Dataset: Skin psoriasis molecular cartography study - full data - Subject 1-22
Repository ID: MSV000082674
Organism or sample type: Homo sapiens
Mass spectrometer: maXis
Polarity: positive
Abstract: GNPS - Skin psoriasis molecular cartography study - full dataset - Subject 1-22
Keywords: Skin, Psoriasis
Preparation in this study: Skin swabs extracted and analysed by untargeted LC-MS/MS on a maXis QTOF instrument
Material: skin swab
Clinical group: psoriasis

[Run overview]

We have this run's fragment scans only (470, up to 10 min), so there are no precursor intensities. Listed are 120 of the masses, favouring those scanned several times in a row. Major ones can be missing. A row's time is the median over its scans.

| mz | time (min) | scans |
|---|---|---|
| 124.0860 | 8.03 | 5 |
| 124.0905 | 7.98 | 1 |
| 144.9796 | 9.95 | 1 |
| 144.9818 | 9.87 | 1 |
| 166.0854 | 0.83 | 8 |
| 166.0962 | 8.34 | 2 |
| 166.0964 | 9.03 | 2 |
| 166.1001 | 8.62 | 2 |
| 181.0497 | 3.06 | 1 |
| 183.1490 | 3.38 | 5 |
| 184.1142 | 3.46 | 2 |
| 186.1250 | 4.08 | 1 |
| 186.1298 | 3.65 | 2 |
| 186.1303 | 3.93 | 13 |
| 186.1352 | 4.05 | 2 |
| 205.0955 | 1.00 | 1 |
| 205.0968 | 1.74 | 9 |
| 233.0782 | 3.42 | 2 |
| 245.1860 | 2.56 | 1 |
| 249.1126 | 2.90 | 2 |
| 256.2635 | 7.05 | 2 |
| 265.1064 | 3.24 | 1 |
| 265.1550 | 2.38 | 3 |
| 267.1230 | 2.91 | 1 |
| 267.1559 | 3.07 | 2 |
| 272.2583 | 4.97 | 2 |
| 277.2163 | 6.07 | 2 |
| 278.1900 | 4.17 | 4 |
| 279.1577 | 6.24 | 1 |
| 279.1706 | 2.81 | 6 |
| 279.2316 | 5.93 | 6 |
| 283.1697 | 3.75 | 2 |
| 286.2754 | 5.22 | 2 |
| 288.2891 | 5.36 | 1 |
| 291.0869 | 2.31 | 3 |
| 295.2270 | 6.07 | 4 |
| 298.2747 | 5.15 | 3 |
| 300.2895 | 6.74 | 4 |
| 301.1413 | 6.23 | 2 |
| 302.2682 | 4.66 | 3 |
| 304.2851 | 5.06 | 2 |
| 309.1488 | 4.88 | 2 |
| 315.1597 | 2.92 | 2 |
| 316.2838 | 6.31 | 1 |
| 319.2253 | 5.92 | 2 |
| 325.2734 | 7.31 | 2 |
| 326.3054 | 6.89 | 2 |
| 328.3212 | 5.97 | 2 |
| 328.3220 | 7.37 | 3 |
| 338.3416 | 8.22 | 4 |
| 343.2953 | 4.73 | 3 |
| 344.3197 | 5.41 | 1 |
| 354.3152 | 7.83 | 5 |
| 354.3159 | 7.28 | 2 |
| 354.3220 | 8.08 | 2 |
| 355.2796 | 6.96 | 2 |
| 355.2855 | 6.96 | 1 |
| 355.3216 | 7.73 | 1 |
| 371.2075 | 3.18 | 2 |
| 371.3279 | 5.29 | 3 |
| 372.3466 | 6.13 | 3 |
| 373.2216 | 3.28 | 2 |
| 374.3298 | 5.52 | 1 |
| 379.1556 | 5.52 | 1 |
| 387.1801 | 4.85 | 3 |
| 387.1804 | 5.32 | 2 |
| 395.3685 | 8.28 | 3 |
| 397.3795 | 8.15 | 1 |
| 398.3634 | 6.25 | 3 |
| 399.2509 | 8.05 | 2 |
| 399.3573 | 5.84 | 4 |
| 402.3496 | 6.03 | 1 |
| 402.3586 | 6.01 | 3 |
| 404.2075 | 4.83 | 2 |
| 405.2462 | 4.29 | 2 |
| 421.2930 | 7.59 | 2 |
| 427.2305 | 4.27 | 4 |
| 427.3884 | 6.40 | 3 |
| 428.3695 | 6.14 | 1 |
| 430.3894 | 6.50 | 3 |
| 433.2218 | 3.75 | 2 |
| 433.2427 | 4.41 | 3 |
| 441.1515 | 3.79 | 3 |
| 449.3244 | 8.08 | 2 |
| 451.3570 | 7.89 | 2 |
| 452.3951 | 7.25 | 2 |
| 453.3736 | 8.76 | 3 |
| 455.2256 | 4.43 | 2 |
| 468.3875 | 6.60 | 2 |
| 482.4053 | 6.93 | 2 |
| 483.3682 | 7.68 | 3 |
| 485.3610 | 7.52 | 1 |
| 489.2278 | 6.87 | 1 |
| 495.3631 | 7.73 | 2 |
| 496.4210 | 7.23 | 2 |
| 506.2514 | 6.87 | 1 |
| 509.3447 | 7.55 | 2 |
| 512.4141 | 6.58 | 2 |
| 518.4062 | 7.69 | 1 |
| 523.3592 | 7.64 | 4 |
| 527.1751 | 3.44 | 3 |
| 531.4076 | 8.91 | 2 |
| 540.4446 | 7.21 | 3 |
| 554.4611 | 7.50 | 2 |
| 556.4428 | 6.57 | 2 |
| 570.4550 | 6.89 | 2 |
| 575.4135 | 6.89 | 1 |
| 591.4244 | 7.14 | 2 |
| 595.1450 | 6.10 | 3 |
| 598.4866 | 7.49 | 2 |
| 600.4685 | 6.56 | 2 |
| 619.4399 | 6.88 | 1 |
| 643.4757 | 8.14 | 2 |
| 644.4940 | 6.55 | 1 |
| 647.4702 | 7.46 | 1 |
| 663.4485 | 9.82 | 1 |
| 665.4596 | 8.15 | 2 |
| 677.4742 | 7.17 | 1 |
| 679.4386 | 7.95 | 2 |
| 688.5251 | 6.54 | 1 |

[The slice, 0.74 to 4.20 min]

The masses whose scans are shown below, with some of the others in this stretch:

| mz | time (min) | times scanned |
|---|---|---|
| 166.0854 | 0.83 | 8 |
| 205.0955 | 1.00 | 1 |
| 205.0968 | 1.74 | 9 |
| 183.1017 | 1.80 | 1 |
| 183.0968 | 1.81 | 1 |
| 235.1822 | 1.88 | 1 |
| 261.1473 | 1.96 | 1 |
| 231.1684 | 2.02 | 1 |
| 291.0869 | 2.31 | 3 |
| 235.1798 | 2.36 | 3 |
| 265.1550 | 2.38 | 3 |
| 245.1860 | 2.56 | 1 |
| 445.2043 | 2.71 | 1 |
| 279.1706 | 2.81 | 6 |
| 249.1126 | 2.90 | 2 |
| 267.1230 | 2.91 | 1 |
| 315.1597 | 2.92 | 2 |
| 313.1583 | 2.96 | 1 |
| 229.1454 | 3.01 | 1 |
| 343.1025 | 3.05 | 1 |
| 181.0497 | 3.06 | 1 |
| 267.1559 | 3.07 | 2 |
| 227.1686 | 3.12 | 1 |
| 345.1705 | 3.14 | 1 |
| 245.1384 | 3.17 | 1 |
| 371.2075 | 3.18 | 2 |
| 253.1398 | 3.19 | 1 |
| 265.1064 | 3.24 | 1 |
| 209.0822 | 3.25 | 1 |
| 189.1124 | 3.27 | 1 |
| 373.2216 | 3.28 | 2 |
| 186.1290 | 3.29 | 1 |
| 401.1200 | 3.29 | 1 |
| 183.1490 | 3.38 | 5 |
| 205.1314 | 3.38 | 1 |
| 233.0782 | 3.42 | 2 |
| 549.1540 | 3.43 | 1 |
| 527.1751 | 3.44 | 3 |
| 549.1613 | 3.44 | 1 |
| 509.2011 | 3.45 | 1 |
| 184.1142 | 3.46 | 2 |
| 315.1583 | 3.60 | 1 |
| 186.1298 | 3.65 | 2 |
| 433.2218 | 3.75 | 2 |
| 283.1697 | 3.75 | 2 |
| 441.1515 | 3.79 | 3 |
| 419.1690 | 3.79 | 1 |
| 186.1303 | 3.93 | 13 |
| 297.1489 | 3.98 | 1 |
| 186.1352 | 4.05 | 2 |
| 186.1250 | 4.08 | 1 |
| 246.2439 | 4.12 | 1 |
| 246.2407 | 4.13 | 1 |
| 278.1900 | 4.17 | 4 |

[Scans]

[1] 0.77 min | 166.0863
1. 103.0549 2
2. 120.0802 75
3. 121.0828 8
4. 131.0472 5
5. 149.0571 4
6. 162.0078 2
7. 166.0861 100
Putatively Phenylalanine (C9H11NO2, [M+H]+): NC(Cc1ccccc1)C(=O)O A positional isomer or stereoisomer could give the same spectrum.
Peak formulas, by exact mass: 103.0549 = C8H7+ (loss of CH5NO2); 120.0802 = C8H10N+ (loss of CH2O2); 166.0861 = precursor

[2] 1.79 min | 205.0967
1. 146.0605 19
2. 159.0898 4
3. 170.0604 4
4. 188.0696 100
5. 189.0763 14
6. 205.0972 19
Likely Tryptophan, NC(Cc1c[nH]c2ccccc12)C(=O)O (C11H12N2O2, [M+H]+). (p = 0.83).
Peak formulas, by exact mass: 146.0605 = C9H8NO+ (loss of C2H5NO); 188.0696 = C11H10NO2+ (loss of NH3); 205.0972 = precursor
Structure candidates for C11H12N2O2 [M+H]+, most likely first: Tryptophan, NC(Cc1c[nH]c2ccccc12)C(=O)O: 0.83; not listed: 0.17

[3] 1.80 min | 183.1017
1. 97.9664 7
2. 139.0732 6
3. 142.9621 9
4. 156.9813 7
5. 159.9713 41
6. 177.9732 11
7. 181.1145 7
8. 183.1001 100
Likely inorganic or metal-containing ion. (p = 0.80)

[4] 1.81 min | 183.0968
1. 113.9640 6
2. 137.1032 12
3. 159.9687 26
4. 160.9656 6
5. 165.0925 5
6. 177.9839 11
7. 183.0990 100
Likely inorganic or metal-containing ion. A better scan would help confirm this. (p = 0.65)

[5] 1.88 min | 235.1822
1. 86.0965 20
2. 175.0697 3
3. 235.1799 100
Likely formula C14H22N2O ([M+H]+, ion C14H23N2O+). A better scan would help confirm this. (p = 0.75).
Peak formulas, by exact mass: 86.0965 = C5H12N+; 235.1799 = precursor

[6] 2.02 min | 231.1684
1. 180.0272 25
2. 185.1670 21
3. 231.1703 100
Ion formula probably C11H23N2O3+. A better scan would help confirm this.

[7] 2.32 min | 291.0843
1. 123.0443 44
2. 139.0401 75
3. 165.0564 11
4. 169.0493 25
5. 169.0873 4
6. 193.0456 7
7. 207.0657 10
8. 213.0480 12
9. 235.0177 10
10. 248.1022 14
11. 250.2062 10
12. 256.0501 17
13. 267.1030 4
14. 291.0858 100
Likely formula C15H14O6 ([M+H]+, ion C15H15O6+). (p = 0.85).
Peak formulas, by exact mass: 123.0443 = C7H7O2+; 139.0401 = C7H7O3+; 169.0493 = C8H9O4+; 207.0657 = C11H11O4+ (loss of C4H4O2); 291.0858 = precursor
Structure candidates for C15H14O6 [M+H]+, most likely first: epicatechin, Oc1cc(O)c2c(c1)OC(c1ccc(O)c(O)c1)C(O)C2: 0.29; O=C1C=CC(C2Oc3cc(O)cc(O)c3CC2O)CC1=O: 0.04; 3`,4,4`,5,7-Pentahydroxyflavan, Oc1cc(O)c2c(c1)OC(c1ccc(O)c(O)c1)CC2O: 0.03; not listed: 0.64

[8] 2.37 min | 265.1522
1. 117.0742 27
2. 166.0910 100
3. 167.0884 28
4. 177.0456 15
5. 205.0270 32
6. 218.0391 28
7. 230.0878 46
Ion formula probably C14H21N2O3+. A better scan would help confirm this.

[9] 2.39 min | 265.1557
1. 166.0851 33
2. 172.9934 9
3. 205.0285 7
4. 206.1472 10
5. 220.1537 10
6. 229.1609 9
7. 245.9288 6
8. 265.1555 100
Ion formula probably C14H21N2O3+. A better scan would help confirm this.

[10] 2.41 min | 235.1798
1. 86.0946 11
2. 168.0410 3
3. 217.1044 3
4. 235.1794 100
Likely formula C14H22N2O ([M+H]+, ion C14H23N2O+).

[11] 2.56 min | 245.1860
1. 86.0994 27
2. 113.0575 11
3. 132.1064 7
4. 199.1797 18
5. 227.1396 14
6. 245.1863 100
The ion is C12H25N2O3+.

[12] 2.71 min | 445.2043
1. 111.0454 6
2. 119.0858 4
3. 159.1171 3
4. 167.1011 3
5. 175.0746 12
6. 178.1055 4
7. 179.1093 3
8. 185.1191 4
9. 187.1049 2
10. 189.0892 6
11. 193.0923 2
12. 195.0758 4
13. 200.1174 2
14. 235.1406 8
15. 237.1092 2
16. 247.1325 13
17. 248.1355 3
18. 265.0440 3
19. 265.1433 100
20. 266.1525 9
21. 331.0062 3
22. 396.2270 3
Likely formula C21H32O10 ([M+H]+, ion C21H33O10+). A better scan would help confirm this. (p = 0.77).
Peak formulas, by exact mass: 175.0746 = C11H11O2+; 247.1325 = C15H19O3+; 265.1433 = C15H21O4+
Structure candidates for C21H32O10 [M+H]+, most likely first: dihydrophaseic acid 4-O-glucoside, CC(C=CC1(O)C2(C)COC1(C)CC(OC1OC(CO)C(O)C(O)C1O)C2)=CC(=O)O: 0.35; not listed: 0.65

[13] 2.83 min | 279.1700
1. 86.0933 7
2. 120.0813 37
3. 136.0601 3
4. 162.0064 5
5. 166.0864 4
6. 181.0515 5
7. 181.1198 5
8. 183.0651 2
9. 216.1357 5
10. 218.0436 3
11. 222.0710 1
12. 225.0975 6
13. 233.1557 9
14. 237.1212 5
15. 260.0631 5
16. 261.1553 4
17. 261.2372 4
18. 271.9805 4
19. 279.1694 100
Likely formula C15H22N2O3 ([M+H]+, ion C15H23N2O3+).

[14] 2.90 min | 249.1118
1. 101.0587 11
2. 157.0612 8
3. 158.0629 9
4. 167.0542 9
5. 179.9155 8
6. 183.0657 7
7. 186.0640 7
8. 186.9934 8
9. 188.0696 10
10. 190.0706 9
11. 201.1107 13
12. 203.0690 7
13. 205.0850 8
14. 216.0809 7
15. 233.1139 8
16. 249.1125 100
The ion is C14H17O4+. A better scan would help confirm this.

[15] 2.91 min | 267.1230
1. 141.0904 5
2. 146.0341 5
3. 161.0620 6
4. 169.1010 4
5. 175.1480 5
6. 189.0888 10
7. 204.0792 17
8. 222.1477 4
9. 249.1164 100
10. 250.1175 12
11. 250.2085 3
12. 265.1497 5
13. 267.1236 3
Ion formula probably C14H19O5+. A better scan would help confirm this.

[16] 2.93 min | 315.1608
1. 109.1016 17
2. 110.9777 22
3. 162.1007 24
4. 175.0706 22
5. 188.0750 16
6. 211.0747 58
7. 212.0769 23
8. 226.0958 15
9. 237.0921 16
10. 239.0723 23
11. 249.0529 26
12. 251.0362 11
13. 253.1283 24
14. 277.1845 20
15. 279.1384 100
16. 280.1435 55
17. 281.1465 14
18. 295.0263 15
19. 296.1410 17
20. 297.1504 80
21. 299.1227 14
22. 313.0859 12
Likely formula C19H22O4 ([M+H]+, ion C19H23O4+). A better scan would help confirm this. (p = 0.76).
Peak formulas, by exact mass: 109.1016 = C8H13+; 211.0747 = C14H11O2+; 237.0921 = C16H13O2+; 279.1384 = C19H19O2+ (loss of 2 H2O); 280.1435 = C19H20O2+•; 296.1410 = C19H20O3+•; 297.1504 = C19H21O3+ (loss of H2O)

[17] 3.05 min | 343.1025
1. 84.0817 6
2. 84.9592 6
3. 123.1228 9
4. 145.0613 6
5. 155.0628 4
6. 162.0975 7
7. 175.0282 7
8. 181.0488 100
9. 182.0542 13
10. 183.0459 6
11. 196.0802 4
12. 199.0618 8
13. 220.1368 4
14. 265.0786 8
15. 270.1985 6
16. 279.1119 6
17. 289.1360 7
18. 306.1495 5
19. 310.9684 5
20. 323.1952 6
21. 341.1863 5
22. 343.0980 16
Likely formula C15H18O9 ([M+H]+, ion C15H19O9+). A better scan would help confirm this. (p = 0.77).
Peak formulas, by exact mass: 181.0488 = C9H9O4+; 343.0980 = precursor

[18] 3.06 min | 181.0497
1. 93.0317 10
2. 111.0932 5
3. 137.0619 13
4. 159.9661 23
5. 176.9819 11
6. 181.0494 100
Ion formula probably C9H9O4+. A better scan would help confirm this.

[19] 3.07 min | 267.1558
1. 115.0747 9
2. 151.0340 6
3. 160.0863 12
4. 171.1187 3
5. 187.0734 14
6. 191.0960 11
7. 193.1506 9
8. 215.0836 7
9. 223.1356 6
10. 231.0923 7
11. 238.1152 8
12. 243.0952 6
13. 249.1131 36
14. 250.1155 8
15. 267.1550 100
Ion formula probably C13H24NaO4+. A better scan would help confirm this.

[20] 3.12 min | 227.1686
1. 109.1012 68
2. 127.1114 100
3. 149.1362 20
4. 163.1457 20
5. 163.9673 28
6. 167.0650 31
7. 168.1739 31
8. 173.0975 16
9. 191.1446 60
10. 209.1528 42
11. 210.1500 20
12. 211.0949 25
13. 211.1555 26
Small ions: 168.1739 C11H22N+.

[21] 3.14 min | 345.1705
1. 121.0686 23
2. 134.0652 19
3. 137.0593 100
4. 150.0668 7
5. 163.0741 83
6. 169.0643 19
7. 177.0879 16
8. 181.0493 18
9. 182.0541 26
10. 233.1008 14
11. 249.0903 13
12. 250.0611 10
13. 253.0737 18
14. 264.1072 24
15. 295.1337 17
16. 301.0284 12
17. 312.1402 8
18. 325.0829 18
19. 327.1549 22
The ion is C20H25O5+. (p = 0.98).
Peak formulas, by exact mass: 137.0593 = C8H9O2+; 163.0741 = C10H11O2+; 169.0643 = C12H9O+; 181.0493 = C9H9O4+; 249.0903 = C17H13O2+; 295.1337 = C19H19O3+

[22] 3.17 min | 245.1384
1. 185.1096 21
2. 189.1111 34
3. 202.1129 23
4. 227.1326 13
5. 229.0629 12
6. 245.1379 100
The ion is C12H21O5+. A better scan would help confirm this.

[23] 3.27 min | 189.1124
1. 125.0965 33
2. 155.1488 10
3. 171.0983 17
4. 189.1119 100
Likely formula C9H16O4 ([M+H]+, ion C9H17O4+). (p = 0.94).
Peak formulas, by exact mass: 125.0965 = C8H13O+ (loss of CH2O2 + H2O); 189.1119 = precursor
Structure candidates for C9H16O4 [M+H]+, most likely first: Azelaic acid, O=C(O)CCCCCCCC(=O)O: 0.33; 2-pentan-2-ylbutanedioic acid, CCCC(C)C(CC(=O)O)C(=O)O: 0.04; not listed: 0.63

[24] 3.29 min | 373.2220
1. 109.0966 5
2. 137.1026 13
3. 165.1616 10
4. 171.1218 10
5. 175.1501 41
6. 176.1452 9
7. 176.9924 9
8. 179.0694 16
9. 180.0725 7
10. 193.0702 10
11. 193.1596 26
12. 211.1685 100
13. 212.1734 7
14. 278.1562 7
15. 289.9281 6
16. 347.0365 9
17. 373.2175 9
Likely formula C19H32O7 ([M+H]+, ion C19H33O7+). (p = 0.92).
Peak formulas, by exact mass: 179.0694 = C10H11O3+; 193.0702 = C7H13O6+; 193.1596 = C13H21O+; 211.1685 = C13H23O2+; 373.2175 = precursor

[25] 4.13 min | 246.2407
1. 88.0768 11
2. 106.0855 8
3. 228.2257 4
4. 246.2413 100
The ion is C14H32NO2+. (p = 1.00)

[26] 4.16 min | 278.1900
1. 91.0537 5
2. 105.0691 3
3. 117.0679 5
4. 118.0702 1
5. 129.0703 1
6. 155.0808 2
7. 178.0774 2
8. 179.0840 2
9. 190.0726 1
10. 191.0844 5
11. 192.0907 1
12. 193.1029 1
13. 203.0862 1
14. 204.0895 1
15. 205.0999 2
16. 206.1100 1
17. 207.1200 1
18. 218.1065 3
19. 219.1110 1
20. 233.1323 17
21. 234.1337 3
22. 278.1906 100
The ion is C20H24N+. (p = 1.00).
Peak formulas, by exact mass: 91.0537 = C7H7+; 105.0691 = C8H9+; 129.0703 = C10H9+; 178.0774 = C14H10+•; 179.0840 = C14H11+ (loss of C6H13N); 191.0844 = C15H11+ (loss of C5H13N); 205.0999 = C16H13+ (loss of C4H11N); 233.1323 = C18H17+ (loss of C2H7N); 278.1906 = precursor

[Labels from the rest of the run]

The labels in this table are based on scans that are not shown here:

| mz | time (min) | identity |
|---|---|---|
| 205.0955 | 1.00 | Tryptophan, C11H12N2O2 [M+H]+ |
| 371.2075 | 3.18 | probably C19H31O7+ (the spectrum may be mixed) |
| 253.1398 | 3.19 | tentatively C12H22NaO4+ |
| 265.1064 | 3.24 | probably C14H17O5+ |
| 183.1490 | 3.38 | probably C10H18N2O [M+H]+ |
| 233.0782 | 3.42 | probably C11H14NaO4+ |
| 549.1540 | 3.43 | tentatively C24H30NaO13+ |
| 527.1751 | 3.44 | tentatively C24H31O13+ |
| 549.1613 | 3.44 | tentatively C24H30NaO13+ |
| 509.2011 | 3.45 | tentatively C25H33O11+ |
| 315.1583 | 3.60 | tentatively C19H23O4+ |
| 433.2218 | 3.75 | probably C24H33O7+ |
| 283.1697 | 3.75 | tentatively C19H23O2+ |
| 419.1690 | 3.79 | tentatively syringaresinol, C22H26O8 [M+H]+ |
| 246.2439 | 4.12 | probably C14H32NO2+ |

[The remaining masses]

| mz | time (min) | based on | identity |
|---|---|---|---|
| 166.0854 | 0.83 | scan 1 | putatively Phenylalanine, C9H11NO2 [M+H]+ |
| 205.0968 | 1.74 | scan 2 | likely Tryptophan, C11H12N2O2 [M+H]+ |
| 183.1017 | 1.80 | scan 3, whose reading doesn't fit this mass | unknown |
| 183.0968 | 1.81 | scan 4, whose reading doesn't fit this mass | unknown |
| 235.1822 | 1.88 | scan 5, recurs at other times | probably C14H22N2O [M+H]+ (perhaps background, or a peak's tail) |
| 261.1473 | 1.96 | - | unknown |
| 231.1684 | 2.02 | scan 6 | tentatively C11H23N2O3+ |
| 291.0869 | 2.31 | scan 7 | probably C15H14O6 [M+H]+ |
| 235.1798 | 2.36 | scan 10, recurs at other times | probably C14H22N2O [M+H]+ (perhaps background, or a peak's tail) |
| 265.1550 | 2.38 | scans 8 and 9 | tentatively C14H21N2O3+ |
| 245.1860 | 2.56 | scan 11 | probably C12H25N2O3+ |
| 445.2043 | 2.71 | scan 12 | probably C21H32O10 [M+H]+ |
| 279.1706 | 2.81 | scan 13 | probably C15H22N2O3 [M+H]+ |
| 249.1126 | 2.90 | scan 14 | probably C14H17O4+ |
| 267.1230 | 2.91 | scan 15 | tentatively C14H19O5+ |
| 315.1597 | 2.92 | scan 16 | probably C19H22O4 [M+H]+ |
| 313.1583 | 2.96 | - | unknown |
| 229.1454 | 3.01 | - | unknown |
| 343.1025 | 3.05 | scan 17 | probably C15H18O9 [M+H]+ |
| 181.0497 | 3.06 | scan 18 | tentatively C9H9O4+ |
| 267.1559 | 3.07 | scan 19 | tentatively C13H24NaO4+ |
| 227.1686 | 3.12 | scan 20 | unknown |
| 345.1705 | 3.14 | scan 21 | C20H25O5+ |
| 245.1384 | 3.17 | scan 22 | probably C12H21O5+ |
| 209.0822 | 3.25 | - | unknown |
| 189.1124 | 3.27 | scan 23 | probably C9H16O4 [M+H]+ |
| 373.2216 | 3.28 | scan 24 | probably C19H32O7 [M+H]+ |
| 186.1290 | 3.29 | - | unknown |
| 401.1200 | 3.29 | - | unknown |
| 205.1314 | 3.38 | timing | probably [M+Na]+ of the molecule that gives 183.1490 (C10H18N2O) |
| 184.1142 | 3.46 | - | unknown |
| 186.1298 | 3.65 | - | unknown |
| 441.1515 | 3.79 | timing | probably [M+Na]+ of the molecule that gives 419.1690 (tentatively syringaresinol) |
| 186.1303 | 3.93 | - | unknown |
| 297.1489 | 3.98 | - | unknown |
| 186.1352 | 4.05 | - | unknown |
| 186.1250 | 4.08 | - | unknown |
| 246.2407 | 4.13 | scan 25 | C14H32NO2+ |
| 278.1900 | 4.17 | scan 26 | C20H24N+ |

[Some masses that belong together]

- At 3.38 min, 2 masses probably come from one molecule, C10H18N2O: 183.1490 [M+H]+ and 205.1314 [M+Na]+.
- At 3.79 min, 2 masses probably come from one molecule, tentatively syringaresinol (C22H26O8): 419.1690 [M+H]+ and 441.1515 [M+Na]+.